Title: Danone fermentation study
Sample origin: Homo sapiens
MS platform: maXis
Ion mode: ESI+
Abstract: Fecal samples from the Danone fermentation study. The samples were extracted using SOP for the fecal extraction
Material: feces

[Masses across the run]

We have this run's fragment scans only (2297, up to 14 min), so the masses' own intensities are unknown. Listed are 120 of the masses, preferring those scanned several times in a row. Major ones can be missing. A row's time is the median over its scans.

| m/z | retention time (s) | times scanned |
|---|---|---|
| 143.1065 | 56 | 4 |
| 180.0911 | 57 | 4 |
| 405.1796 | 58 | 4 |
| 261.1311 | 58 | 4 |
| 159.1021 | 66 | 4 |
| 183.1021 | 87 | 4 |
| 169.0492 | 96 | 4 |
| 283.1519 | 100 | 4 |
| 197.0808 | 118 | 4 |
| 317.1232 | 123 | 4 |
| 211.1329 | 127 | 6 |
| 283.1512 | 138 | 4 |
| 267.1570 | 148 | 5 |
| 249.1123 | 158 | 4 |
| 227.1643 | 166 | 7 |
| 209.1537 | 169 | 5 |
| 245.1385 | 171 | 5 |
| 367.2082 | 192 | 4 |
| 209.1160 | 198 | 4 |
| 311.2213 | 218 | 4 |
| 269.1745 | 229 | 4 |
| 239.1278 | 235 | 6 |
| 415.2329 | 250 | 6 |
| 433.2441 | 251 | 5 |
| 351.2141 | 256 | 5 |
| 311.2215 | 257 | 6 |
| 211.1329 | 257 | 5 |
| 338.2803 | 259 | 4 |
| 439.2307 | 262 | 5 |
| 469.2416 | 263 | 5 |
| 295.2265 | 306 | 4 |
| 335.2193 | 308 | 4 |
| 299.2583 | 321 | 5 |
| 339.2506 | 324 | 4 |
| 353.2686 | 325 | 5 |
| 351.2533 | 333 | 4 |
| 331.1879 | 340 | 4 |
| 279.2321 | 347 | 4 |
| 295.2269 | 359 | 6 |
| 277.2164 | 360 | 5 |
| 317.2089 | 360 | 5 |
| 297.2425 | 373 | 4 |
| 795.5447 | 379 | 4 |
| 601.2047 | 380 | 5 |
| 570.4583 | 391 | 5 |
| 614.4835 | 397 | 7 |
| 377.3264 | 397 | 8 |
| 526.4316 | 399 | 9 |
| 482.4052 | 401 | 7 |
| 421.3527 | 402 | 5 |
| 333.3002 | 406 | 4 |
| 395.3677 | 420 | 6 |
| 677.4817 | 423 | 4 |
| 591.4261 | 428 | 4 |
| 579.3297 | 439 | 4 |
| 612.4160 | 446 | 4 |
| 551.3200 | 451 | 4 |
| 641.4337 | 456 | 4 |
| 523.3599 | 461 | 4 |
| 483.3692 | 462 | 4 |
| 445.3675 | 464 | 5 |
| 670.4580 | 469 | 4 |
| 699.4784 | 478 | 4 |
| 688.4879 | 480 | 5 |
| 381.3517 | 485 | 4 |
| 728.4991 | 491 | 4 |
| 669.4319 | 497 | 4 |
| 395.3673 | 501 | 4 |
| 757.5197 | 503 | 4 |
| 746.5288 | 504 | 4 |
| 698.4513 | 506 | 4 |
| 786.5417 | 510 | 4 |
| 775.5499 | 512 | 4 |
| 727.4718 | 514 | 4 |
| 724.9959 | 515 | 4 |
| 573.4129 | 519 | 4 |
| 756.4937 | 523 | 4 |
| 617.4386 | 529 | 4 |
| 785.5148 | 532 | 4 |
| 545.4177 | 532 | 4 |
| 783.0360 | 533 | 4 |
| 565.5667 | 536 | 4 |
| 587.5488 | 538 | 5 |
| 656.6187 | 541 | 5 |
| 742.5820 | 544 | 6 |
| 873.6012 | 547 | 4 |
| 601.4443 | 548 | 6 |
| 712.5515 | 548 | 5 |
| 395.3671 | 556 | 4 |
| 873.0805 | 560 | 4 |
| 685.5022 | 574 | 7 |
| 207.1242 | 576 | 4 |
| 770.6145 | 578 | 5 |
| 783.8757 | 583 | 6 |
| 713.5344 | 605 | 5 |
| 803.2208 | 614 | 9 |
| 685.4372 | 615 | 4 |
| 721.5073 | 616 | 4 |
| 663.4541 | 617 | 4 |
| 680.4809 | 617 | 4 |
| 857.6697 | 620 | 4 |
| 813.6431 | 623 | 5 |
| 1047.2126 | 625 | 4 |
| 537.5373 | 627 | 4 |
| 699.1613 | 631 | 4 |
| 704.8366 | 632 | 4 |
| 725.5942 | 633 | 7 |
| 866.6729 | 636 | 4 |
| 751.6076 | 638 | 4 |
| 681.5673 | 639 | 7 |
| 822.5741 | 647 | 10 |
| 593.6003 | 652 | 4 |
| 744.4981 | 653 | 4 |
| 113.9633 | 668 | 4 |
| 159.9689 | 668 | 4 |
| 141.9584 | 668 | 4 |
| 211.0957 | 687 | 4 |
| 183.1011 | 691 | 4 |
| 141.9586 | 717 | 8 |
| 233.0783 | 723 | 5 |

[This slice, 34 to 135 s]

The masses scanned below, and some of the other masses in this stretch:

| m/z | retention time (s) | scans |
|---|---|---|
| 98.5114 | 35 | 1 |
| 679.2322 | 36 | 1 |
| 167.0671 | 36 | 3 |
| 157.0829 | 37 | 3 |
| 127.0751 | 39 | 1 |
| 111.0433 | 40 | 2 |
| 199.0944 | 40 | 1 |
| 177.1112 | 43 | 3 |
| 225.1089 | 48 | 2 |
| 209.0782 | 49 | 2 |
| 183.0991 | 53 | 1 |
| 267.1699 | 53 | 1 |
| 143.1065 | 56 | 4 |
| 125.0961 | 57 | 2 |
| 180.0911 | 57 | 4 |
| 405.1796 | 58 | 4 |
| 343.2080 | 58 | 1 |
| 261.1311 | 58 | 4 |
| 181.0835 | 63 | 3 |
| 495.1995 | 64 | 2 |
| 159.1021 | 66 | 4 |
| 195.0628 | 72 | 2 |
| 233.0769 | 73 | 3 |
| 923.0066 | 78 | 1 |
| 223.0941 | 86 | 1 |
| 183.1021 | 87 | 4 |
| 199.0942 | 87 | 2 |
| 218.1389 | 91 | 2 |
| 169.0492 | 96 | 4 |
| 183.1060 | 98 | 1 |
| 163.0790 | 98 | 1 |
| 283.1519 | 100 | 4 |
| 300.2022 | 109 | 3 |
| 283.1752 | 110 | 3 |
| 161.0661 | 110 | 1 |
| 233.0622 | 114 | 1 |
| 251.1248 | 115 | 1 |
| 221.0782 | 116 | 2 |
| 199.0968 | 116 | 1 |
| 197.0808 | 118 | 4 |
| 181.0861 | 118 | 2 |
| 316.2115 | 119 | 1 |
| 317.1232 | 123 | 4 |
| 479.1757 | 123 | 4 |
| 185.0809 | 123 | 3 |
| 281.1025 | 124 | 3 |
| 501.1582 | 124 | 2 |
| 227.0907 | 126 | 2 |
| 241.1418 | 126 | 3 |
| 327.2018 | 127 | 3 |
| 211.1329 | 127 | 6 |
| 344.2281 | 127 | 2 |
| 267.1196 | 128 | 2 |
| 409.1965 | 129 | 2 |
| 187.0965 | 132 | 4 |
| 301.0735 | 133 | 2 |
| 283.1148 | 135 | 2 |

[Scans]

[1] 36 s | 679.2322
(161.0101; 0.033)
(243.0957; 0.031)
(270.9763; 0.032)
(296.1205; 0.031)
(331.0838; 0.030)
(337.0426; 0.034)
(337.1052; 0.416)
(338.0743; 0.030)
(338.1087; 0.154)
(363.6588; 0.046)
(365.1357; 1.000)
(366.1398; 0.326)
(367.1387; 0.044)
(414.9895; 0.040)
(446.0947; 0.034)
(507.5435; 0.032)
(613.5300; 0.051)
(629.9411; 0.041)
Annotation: Ranked ion formulas (unconfirmed): C35H39N2O10S+, score 0.21.

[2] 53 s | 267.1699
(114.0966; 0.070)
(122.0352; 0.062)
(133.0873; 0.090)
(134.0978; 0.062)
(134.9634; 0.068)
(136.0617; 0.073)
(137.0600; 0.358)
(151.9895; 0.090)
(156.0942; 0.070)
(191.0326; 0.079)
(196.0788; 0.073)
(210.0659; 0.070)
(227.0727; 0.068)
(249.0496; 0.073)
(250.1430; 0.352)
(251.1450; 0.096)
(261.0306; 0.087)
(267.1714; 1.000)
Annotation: Likely formula C14H22N2O3 ([M+H]+, ion C14H23N2O3+).

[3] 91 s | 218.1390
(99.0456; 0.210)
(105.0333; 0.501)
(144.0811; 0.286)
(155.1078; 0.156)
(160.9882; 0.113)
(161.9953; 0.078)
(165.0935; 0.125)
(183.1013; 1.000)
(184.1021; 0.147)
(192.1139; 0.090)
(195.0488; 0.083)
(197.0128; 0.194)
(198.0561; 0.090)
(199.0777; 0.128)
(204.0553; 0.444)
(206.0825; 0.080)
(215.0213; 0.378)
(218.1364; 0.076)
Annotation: The ion is C10H20NO4+.

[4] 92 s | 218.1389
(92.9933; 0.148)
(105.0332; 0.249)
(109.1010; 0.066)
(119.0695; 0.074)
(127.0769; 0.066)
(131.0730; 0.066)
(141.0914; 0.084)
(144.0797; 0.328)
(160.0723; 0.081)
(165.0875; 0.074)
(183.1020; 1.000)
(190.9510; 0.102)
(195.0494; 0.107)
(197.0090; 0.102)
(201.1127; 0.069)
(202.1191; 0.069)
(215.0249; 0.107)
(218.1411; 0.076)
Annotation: The ion is C10H20NO4+.
Assigned peaks:
- 218.1411 C10H20NO4+ precursor
- 201.1127 C10H17O4+ (loss of NH3)
- 183.1020 C10H15O3+ (loss of H2O + NH3)
- 141.0914 C8H13O2+ (loss of C2H7NO2)
- 119.0695 C5H11O3+ (loss of C5H9NO)
- 109.1010 C8H13+
- 105.0332 C7H5O+

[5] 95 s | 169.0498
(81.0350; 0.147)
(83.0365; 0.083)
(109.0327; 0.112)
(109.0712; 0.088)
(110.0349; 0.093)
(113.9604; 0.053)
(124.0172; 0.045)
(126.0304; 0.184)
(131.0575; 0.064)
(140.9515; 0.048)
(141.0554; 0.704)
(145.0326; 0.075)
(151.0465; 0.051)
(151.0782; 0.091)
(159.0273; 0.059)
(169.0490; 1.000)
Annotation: Likely formula C8H8O4 ([M+H]+, ion C8H9O4+).
Assigned peaks:
- 169.0490 C8H9O4+ precursor
- 141.0554 C7H9O3+ (loss of CO)
- 126.0304 C6H6O3+•
Ranked candidates for C8H8O4 [M+H]+:
- 2,6-Dimethoxyquinone, COC1=CC(=O)C=C(OC)C1=O (0.12)
- other (0.88)

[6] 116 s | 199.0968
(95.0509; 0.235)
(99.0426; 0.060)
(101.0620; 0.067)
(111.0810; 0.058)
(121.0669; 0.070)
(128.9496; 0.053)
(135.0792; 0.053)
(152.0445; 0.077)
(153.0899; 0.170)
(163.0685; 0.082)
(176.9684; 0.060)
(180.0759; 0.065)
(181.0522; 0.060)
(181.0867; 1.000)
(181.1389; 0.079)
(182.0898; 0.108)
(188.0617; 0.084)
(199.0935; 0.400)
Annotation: Likely formula C10H14O4 ([M+H]+, ion C10H15O4+).
Assigned peaks:
- 181.0867 C10H13O3+ (loss of H2O)
- 111.0810 C7H11O+ (loss of C3H4O3)

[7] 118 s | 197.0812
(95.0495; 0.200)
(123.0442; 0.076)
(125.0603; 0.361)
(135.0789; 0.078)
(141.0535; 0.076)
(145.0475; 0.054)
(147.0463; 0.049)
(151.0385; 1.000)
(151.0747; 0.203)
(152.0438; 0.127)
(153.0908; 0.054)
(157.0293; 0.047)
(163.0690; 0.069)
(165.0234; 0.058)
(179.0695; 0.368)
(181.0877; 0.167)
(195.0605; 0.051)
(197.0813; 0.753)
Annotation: Likely formula C10H12O4 ([M+H]+, ion C10H13O4+).
Assigned peaks:
- 197.0813 C10H13O4+ precursor
- 179.0695 C10H11O3+ (loss of H2O)
- 153.0908 C9H13O2+ (loss of CO2)
- 151.0747 C9H11O2+ (loss of CH2O2)
- 151.0385 C8H7O3+ (loss of C2H6O)
- 125.0603 C7H9O2+ (loss of C3H4O2)
- 123.0442 C7H7O2+ (loss of C3H6O2)
- 95.0495 C6H7O+
Ranked candidates for C10H12O4 [M+H]+:
- beta-Hydroxypropiovanillone, COc1cc(C(=O)CCO)ccc1O (0.34)
- Ethyl vanillate, CCOC(=O)c1ccc(O)c(OC)c1 (0.07)
- 2,4'-dihydroxy-3'-methoxypropiophenone, COc1cc(C(=O)C(C)O)ccc1O (0.03)
- other (0.56)

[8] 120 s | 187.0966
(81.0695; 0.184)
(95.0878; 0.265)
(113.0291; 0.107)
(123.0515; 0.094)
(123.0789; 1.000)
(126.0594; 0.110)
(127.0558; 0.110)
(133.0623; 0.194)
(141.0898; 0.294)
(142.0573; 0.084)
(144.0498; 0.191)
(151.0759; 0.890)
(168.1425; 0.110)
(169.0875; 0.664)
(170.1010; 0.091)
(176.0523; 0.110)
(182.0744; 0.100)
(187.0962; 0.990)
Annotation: The ion is C9H15O4+. This scan alone may not settle the call.

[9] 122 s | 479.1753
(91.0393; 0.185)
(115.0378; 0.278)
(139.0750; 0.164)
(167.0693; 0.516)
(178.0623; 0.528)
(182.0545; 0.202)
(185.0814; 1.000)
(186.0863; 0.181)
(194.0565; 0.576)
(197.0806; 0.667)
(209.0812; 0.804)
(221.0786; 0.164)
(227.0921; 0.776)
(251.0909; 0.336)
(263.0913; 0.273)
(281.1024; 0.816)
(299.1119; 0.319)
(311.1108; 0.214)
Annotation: Formula C20H30O13, ion [M+H]+. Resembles Kelampayoside A (COc1cc(OC2OC(COC3OCC(O)(CO)C3O)C(O)C(O)C2O)cc(OC)c1OC) but not peak for peak; possibly an isomer.
Assigned peaks:
- 299.1119 C14H19O7+
- 281.1024 C14H17O6+
- 263.0913 C14H15O5+
- 251.0909 C13H15O5+
- 227.0921 C11H15O5+
- 209.0812 C11H13O4+
- 197.0806 C10H13O4+
- 194.0565 C10H10O4+•
- 185.0814 C9H13O4+
- 178.0623 C10H10O3+•
- 167.0693 C9H11O3+
- 139.0750 C8H11O2+

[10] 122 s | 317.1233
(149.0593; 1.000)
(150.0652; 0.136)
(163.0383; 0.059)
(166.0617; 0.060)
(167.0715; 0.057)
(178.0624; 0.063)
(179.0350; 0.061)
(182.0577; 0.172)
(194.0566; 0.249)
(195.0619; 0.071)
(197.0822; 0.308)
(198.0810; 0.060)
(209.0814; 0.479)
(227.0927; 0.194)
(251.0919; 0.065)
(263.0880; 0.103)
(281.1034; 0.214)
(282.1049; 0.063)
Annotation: The ion is C14H21O8+. Possibly formed in the source.
Assigned peaks:
- 251.0919 C13H15O5+
- 209.0814 C11H13O4+
- 194.0566 C10H10O4+•
- 182.0577 C9H10O4+•
- 163.0383 C9H7O3+
- 149.0593 C9H9O2+

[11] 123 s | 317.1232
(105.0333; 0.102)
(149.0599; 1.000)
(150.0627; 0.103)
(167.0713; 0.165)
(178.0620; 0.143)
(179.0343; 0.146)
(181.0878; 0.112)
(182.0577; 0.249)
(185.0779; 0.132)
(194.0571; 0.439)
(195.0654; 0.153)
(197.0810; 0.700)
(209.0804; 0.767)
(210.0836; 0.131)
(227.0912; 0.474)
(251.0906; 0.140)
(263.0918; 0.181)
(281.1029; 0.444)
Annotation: The ion is C14H21O8+. Possibly formed in the source.
Assigned peaks:
- 281.1029 C14H17O6+ (loss of 2 H2O)
- 263.0918 C14H15O5+ (loss of 3 H2O)
- 251.0906 C13H15O5+
- 227.0912 C11H15O5+ (loss of C3H6O3)
- 209.0804 C11H13O4+
- 197.0810 C10H13O4+
- 195.0654 C10H11O4+
- 194.0571 C10H10O4+•
- 182.0577 C9H10O4+•
- 178.0620 C10H10O3+•
- 149.0599 C9H9O2+
- 105.0333 C7H5O+

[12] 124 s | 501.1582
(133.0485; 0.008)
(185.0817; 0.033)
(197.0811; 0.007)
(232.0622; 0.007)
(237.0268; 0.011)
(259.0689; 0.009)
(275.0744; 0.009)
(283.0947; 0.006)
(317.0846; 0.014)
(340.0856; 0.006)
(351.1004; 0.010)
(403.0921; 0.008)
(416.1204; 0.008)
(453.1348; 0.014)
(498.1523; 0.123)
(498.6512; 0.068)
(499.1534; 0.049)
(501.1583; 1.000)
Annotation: Appears at about the same time as scan 9, and together they fit one molecule, C20H30O13, as [M+H]+ there and [M+Na]+ here. The ion is then C20H30NaO13+.

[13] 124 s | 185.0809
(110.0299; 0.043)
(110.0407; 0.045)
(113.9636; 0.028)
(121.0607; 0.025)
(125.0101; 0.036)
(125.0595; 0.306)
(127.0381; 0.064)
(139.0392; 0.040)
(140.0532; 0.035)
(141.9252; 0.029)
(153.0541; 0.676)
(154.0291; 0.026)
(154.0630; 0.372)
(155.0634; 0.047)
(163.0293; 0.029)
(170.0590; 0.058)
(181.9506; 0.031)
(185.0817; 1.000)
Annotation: The ion is C9H13O4+. Possibly formed in the source.
Assigned peaks:
- 185.0817 C9H13O4+ precursor
- 154.0630 C8H10O3+•
- 153.0541 C8H9O3+ (loss of CH4O)
- 139.0392 C7H7O3+ (loss of C2H6O)
- 127.0381 C6H7O3+ (loss of C3H6O)
- 125.0595 C7H9O2+ (loss of C2H4O2)

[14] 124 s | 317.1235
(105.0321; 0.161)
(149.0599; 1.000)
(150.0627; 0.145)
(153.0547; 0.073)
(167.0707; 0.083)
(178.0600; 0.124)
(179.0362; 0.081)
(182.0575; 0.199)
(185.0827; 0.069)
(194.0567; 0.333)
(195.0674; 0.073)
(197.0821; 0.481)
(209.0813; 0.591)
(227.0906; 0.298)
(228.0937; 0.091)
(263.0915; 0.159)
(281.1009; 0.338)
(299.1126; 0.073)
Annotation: The ion is C14H21O8+. Possibly formed in the source.
Assigned peaks:
- 299.1126 C14H19O7+ (loss of H2O)
- 281.1009 C14H17O6+ (loss of 2 H2O)
- 263.0915 C14H15O5+ (loss of 3 H2O)
- 227.0906 C11H15O5+ (loss of C3H6O3)
- 209.0813 C11H13O4+
- 194.0567 C10H10O4+•
- 182.0575 C9H10O4+•
- 167.0707 C9H11O3+
- 153.0547 C8H9O3+
- 149.0599 C9H9O2+

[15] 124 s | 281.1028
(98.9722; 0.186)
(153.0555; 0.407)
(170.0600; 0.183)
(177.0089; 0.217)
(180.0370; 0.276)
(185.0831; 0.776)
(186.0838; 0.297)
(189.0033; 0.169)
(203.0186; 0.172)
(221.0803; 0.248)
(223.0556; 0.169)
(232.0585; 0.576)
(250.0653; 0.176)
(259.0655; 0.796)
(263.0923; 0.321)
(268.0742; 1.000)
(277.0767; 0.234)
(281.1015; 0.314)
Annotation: Tentative composition C14H17O6+. Possibly formed in the source. Much of the strong signal is not assigned to this ion.

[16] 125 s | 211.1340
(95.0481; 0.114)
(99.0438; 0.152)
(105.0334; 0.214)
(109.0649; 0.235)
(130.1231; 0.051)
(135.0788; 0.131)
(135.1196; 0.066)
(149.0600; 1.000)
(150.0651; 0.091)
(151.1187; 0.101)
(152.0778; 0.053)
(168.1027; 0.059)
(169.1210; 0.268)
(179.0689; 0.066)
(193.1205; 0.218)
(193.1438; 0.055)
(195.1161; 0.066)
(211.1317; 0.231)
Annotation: Likely formula C12H18O3 ([M+H]+, ion C12H19O3+). This scan alone may not settle the call.
Assigned peaks:
- 211.1317 C12H19O3+ precursor
- 149.0600 C9H9O2+
- 109.0649 C7H9O+
- 105.0334 C7H5O+
- 99.0438 C5H7O2+
- 95.0481 C6H7O+

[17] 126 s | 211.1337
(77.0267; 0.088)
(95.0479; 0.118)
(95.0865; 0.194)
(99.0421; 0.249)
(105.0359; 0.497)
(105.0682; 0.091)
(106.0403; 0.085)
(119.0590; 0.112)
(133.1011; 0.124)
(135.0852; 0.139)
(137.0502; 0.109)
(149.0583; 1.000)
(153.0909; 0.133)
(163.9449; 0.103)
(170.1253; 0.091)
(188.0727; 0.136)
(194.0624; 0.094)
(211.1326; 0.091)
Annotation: The ion is C12H19O3+. This scan alone may not settle the call.

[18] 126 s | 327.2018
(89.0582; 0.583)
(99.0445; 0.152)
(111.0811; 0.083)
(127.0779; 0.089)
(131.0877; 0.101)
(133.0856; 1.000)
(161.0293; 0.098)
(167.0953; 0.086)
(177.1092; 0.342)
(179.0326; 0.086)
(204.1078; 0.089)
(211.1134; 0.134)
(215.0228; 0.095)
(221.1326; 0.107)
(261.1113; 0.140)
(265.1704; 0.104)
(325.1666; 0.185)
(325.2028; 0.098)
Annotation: Low-mass fragments fit 111.0811 C7H11O+, 99.0445 C5H7O2+.

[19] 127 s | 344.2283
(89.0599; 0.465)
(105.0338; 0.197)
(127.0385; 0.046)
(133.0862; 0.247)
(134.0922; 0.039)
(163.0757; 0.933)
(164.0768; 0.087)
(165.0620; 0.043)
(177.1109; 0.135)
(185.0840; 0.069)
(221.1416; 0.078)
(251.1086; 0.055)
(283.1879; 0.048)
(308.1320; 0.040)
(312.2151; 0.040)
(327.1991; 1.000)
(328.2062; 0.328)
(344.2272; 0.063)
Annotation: Tentative composition C14H34NO8+. This scan alone may not settle the call.
Assigned peaks:
- 344.2272 C14H34NO8+ precursor
- 163.0757 C10H11O2+
- 133.0862 C6H13O3+
- 127.0385 C6H7O3+
- 105.0338 C7H5O+
- 89.0599 C4H9O2+

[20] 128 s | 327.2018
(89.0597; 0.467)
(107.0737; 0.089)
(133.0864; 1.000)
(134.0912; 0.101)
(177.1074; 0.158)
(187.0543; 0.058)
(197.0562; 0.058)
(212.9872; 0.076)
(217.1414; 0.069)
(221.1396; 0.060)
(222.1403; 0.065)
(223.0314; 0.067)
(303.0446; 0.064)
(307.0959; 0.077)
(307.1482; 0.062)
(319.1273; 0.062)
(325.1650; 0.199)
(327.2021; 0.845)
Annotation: Tentatively heptaethylene glycol, OCCOCCOCCOCCOCCOCCOCCO (C14H30O8, [M+H]+). Class: Organooxygen compounds.
Assigned peaks:
- 327.2021 C14H31O8+ precursor
- 133.0864 C6H13O3+
- 89.0597 C4H9O2+
Ranked candidates for C14H30O8 [M+H]+:
- heptaethylene glycol, OCCOCCOCCOCCOCCOCCOCCO (0.58)
- other (0.42)

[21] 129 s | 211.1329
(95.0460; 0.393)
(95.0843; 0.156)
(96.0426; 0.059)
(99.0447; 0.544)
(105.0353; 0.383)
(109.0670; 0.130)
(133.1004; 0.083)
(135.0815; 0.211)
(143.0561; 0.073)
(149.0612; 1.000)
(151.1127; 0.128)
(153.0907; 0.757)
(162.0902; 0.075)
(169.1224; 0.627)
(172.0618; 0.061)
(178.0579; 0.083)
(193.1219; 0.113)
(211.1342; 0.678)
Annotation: The ion is C12H19O3+. This scan alone may not settle the call.

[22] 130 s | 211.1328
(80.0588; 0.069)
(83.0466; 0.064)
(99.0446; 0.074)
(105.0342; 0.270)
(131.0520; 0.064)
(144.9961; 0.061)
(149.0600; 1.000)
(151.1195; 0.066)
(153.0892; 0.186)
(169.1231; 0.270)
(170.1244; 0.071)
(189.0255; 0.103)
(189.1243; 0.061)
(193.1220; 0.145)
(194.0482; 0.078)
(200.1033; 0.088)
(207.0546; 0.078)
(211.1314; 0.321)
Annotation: The ion is C12H19O3+.
Assigned peaks:
- 211.1314 C12H19O3+ precursor
- 193.1220 C12H17O2+ (loss of H2O)
- 169.1231 C10H17O2+ (loss of C2H2O)
- 149.0600 C9H9O2+
- 105.0342 C7H5O+
- 99.0446 C5H7O2+
Ranked candidates for C12H18O3 [M+H]+:
- 3-[(E)-oct-1-enyl]oxolane-2,5-dione, CCCCCCC=CC1CC(=O)OC1=O (0.10)
- 3-octylideneoxolane-2,5-dione, CCCCCCCC=C1CC(=O)OC1=O (0.04)
- CC(=O)C=CC1C2(C)CC(O)CC1(C)O2 (0.03)
- other (0.83)

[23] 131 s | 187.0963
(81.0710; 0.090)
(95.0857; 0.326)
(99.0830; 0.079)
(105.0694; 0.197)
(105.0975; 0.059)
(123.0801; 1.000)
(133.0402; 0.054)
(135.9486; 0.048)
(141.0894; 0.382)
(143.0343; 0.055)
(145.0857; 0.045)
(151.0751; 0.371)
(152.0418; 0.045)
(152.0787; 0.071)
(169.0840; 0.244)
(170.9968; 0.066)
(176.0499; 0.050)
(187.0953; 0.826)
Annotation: Likely formula C9H14O4 ([M+H]+, ion C9H15O4+).
Assigned peaks:
- 187.0953 C9H15O4+ precursor
- 151.0751 C9H11O2+ (loss of 2 H2O)
- 145.0857 C7H13O3+ (loss of C2H2O)
- 143.0343 C6H7O4+ (loss of C3H8)
- 123.0801 C8H11O+ (loss of CH2O2 + H2O)
- 105.0694 C8H9+
- 95.0857 C7H11+ (loss of C2H4O4)
Ranked candidates for C9H14O4 [M+H]+:
- 3-(7-oxooxepan-2-yl)propanoic acid, O=C(O)CCC1CCCCC(=O)O1 (0.06)
- other (0.94)

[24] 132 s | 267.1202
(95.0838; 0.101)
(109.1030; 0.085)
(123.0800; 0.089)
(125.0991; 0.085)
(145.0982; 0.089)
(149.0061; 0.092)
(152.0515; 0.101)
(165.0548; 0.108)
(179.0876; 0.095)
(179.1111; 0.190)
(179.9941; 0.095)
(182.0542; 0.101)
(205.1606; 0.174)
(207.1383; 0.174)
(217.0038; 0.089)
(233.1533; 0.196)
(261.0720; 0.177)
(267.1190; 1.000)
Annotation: Tentative composition C12H20NaO5+. This spectrum alone may not be enough to confirm it.

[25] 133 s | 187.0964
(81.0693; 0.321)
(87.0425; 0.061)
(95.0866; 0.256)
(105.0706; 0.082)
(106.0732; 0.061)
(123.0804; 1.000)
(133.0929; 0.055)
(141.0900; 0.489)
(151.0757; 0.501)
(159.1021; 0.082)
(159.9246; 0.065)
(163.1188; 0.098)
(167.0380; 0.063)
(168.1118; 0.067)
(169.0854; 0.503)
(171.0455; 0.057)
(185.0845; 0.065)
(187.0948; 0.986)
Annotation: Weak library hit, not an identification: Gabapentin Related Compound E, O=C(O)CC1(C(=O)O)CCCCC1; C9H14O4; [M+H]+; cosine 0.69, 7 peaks. Ranked ion formulas (unconfirmed): C9H15O4+, score 0.95. Top candidate: [M+H]+ of C9H14O4. Under C9H15O4+: fragments: 169.0854 C9H13O3+, 159.1021 C8H15O3+, 151.0757 C9H11O2+, 123.0804 C8H11O+, 105.0706 C8H9+, 81.0693 C6H9+. Precursor loses H2O to 169.0854, 2 H2O to 151.0757, CH2O2 to 141.0900, CH2O2 + H2O to 123.0804.

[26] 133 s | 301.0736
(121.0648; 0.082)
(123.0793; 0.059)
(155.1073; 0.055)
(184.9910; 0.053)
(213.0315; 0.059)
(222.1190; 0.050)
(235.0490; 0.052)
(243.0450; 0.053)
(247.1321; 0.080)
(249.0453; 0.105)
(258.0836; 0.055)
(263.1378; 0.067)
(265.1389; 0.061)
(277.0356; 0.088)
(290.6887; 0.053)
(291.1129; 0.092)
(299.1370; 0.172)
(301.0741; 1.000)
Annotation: Tentative composition C16H14ClN2O2+. This scan alone may not settle the call.

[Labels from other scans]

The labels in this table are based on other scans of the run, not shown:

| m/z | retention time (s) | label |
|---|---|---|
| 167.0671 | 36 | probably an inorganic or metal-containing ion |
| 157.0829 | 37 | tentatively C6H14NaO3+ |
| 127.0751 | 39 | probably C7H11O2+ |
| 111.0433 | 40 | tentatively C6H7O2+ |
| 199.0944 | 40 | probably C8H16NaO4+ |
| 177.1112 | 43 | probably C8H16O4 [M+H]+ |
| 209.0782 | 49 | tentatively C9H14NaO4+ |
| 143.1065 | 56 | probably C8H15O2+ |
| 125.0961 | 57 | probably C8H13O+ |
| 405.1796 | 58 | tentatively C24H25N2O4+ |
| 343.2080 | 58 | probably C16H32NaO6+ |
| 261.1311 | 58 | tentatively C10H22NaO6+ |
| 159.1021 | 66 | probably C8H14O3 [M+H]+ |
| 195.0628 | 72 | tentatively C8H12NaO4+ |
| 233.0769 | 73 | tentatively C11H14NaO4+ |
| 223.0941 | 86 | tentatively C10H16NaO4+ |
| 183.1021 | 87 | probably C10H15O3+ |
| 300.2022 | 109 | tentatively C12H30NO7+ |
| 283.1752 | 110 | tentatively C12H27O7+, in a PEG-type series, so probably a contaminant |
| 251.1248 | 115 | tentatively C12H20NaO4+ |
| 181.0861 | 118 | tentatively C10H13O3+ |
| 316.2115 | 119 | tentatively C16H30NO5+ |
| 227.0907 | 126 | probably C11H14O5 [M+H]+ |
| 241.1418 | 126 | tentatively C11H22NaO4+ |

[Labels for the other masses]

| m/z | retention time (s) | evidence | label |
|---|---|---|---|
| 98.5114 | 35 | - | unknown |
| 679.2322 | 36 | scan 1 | unknown |
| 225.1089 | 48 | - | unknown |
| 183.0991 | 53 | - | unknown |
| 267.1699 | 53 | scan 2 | probably C14H22N2O3 [M+H]+ |
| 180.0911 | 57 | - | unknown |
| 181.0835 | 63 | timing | probably [M+Na]+ of the molecule that gives 159.1021 (C8H14O3) |
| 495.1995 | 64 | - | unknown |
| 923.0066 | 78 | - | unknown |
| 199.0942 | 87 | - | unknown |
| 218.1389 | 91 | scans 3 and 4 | probably C10H20NO4+ |
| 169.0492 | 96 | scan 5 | probably C8H8O4 [M+H]+ |
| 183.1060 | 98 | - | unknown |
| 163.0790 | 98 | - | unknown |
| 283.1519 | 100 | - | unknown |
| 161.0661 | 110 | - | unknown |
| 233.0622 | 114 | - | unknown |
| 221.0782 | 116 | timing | probably [M+Na]+ of the molecule that gives 199.0968 (C10H14O4) |
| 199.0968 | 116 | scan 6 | probably C10H14O4 [M+H]+ |
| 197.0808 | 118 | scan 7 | probably C10H12O4 [M+H]+ |
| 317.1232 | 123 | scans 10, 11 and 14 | C14H21O8+ |
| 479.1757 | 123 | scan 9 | tentatively Kelampayoside A or an isomer, C20H30O13 [M+H]+ |
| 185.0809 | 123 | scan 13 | C9H13O4+ |
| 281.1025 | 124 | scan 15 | tentatively C14H17O6+ (the spectrum may be mixed) |
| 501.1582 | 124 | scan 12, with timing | probably [M+Na]+ of the molecule that gives 479.1757 (tentatively Kelampayoside A or an isomer) |
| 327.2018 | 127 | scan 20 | tentatively heptaethylene glycol, C14H30O8 [M+H]+, usually a lab contaminant |
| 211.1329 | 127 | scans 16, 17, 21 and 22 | probably C12H18O3 [M+H]+ |
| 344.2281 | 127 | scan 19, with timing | probably [M+NH4]+ of the molecule that gives 327.2018 (tentatively heptaethylene glycol), usually a lab contaminant |
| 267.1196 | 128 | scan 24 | tentatively C12H20NaO5+ |
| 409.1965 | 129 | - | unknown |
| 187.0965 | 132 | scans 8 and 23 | probably C9H14O4 [M+H]+ |
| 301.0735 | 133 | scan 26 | tentatively C16H14ClN2O2+ |
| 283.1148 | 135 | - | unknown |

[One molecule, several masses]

- At 66 s, 2 masses probably come from one molecule, C8H14O3: 159.1021 [M+H]+ and 181.0835 [M+Na]+.
- At 116 s, 2 masses probably come from one molecule, C10H14O4: 199.0968 [M+H]+ and 221.0782 [M+Na]+.
- At 123 s, 2 masses probably come from one molecule, tentatively Kelampayoside A or an isomer (C20H30O13): 479.1757 [M+H]+ and 501.1582 [M+Na]+.
- At 127 s, 2 masses probably come from one molecule, tentatively heptaethylene glycol (C14H30O8), usually a lab contaminant: 327.2018 [M+H]+ and 344.2281 [M+NH4]+.